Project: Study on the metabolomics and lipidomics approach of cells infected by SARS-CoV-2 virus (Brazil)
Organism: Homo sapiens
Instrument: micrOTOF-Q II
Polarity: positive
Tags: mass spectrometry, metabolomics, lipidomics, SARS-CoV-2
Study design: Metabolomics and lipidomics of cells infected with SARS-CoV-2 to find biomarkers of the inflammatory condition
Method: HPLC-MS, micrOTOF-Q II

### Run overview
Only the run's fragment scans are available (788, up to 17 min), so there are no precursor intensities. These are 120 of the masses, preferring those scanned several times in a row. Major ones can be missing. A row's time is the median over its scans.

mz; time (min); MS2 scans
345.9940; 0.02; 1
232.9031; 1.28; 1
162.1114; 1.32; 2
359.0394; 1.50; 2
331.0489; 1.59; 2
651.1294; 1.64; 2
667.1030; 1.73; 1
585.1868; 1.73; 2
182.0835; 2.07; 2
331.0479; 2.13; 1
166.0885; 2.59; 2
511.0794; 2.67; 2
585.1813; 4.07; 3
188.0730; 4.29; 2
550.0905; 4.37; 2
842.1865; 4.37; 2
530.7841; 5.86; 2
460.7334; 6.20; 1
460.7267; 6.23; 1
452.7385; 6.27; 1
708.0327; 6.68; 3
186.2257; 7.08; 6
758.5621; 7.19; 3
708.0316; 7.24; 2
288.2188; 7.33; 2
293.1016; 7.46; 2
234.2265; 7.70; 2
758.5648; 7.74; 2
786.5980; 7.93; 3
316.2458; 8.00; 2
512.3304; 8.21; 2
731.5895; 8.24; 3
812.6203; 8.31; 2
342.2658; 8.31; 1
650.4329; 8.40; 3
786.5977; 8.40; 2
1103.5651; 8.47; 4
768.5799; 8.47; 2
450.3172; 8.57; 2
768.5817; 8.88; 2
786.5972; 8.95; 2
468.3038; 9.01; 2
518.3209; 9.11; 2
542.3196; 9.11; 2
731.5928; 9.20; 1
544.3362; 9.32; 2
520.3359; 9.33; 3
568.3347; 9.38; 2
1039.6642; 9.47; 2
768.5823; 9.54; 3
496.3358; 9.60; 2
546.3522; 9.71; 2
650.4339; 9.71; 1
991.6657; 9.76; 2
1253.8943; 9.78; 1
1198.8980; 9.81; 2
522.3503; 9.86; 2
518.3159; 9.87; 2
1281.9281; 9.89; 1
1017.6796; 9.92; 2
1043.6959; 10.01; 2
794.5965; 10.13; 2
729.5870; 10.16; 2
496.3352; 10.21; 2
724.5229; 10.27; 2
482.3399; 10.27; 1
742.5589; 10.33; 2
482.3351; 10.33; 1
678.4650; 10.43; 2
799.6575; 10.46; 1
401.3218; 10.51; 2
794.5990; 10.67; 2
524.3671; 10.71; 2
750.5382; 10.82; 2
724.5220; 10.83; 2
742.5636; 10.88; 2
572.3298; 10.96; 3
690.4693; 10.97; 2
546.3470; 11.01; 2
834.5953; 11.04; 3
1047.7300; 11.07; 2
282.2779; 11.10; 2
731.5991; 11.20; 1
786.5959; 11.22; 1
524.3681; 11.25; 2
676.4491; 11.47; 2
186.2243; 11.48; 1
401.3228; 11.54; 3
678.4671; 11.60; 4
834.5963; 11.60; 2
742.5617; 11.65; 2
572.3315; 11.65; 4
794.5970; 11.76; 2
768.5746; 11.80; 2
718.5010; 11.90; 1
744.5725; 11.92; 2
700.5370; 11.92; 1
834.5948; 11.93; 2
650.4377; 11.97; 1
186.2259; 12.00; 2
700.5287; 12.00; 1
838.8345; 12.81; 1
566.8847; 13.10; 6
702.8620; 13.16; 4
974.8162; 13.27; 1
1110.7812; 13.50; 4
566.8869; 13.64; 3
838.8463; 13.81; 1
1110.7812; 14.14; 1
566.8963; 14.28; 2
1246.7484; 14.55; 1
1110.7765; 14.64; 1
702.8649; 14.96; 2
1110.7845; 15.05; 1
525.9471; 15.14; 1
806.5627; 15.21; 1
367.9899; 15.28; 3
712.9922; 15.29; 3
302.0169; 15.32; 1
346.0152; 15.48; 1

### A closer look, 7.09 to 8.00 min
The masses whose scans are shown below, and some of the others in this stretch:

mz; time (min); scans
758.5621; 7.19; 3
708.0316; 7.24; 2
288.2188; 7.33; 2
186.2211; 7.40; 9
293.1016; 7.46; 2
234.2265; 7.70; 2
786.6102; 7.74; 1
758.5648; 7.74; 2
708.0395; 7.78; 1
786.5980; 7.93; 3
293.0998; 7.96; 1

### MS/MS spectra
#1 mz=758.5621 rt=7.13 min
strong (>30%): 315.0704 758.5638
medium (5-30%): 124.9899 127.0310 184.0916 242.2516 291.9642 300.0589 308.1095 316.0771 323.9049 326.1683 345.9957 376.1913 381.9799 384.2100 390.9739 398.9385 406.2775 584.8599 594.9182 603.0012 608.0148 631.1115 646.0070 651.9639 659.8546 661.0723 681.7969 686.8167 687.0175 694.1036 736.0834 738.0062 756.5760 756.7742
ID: Best ion formula, uncertain: C42H81NO8P+. A better scan would help confirm this.

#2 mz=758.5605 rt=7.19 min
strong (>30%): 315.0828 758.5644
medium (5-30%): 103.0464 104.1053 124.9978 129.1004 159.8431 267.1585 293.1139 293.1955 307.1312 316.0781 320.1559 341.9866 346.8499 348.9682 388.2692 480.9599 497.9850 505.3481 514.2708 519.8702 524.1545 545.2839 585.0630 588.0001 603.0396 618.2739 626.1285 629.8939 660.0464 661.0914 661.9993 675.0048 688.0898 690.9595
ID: Best ion formula, uncertain: C42H81NO8P+. A better scan would help confirm this.

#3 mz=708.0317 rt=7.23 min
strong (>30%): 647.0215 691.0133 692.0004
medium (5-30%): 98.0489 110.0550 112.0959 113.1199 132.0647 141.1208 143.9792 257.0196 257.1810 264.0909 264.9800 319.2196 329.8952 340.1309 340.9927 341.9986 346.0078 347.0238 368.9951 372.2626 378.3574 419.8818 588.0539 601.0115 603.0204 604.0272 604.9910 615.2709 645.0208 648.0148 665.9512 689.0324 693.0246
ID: Losses from the precursor: C2H4O2 to 648.0148. Small ions: 132.0647 C5H10NO3+. Formula: undetermined. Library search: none.

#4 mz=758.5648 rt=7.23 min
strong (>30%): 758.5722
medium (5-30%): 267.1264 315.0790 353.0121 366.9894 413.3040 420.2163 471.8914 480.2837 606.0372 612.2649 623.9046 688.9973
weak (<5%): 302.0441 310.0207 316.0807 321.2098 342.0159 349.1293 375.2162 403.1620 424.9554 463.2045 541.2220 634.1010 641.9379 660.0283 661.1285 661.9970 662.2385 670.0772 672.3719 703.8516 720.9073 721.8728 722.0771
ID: Best ion formula, uncertain: C42H81NO8P+.

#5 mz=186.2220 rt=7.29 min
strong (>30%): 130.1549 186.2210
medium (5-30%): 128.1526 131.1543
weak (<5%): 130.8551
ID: Best ion formula, uncertain: C12H28N+. Some main peaks are unassigned, so the spectrum may be mixed.

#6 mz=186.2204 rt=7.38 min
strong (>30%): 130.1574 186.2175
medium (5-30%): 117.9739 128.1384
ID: Ion formula C12H28N+; adduct and structure open. Class: Organonitrogen compounds. A better scan would help confirm this.
Peak formulas, by exact mass: 130.1574 C8H20N+ (loss of C4H8)

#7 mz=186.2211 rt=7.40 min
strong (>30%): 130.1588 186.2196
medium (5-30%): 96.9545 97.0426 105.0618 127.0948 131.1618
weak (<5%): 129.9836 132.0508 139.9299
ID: Ion formula C12H28N+; adduct and structure open. A better scan would help confirm this.
Peak formulas, by exact mass: 186.2196 C12H28N+ (precursor) | 130.1588 C8H20N+ (loss of C4H8)

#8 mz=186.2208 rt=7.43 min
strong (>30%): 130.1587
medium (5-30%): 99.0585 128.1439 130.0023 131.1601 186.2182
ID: Ion formula C12H28N+; adduct and structure open. Class: Organonitrogen compounds.
Peak formulas, by exact mass: 130.1587 C8H20N+ (loss of C4H8) | 128.1439 C8H18N+ (loss of C4H10)

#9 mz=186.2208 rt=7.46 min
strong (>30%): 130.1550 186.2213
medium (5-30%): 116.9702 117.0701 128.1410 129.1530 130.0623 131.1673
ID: Ion formula C12H28N+; adduct and structure open. A better scan would help confirm this. Some main peaks are unassigned, so the spectrum may be mixed.

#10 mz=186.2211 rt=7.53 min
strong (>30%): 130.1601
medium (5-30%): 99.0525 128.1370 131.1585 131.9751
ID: Ion formula C12H28N+; adduct and structure open. A better scan would help confirm this.

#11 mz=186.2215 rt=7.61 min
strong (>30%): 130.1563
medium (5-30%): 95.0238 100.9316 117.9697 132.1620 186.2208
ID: Best ion formula, uncertain: C12H28N+. A better scan would help confirm this. Some main peaks are unassigned, so the spectrum may be mixed.

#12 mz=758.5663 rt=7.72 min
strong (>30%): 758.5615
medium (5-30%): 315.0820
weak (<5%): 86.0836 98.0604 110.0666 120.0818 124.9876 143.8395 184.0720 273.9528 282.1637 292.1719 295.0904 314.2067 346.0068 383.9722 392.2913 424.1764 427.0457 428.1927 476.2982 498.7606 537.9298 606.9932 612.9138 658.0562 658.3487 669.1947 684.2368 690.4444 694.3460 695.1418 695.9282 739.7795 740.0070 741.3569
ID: [M+H]+ of PC 34:2, C42H80NO8P (rule-based lipid annotation).
Peak formulas, by exact mass: 758.5615 C42H81NO8P+ (precursor) | 314.2067 C13H33NO5P+ | 295.0904 C11H20O7P+ | 184.0720 C5H15NO4P+ | 98.0604 C5H8NO+

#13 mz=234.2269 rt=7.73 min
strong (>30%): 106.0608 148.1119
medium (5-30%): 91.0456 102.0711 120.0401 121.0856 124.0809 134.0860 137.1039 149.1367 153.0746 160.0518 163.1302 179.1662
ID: Formula: undetermined. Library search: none.

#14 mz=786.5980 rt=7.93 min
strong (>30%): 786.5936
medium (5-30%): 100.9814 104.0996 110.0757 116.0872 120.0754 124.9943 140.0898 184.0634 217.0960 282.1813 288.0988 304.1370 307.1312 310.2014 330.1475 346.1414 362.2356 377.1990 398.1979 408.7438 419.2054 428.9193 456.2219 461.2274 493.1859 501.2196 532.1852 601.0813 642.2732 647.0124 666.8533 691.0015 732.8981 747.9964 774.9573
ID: Best ion formula, uncertain: C44H85NO8P+. A better scan would help confirm this.

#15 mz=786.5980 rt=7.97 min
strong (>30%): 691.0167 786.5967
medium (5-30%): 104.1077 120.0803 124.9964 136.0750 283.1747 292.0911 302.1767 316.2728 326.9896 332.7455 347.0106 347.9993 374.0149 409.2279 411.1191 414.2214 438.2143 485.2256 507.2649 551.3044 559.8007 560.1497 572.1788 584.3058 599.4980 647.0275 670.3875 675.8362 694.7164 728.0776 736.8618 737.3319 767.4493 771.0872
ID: Best ion formula, uncertain: C44H85NO8P+. A better scan would help confirm this.

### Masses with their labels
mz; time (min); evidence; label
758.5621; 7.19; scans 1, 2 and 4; tentatively C42H81NO8P+
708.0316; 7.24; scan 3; unknown
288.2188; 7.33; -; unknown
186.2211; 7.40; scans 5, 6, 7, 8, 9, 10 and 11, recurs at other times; tentatively C12H28N+ (the spectrum may be mixed) (perhaps background, or a peak's tail)
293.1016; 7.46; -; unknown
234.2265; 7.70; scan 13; unknown
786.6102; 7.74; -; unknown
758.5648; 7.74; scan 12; PC 34:2, C42H80NO8P [M+H]+
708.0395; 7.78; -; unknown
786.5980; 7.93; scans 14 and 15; tentatively C44H85NO8P+
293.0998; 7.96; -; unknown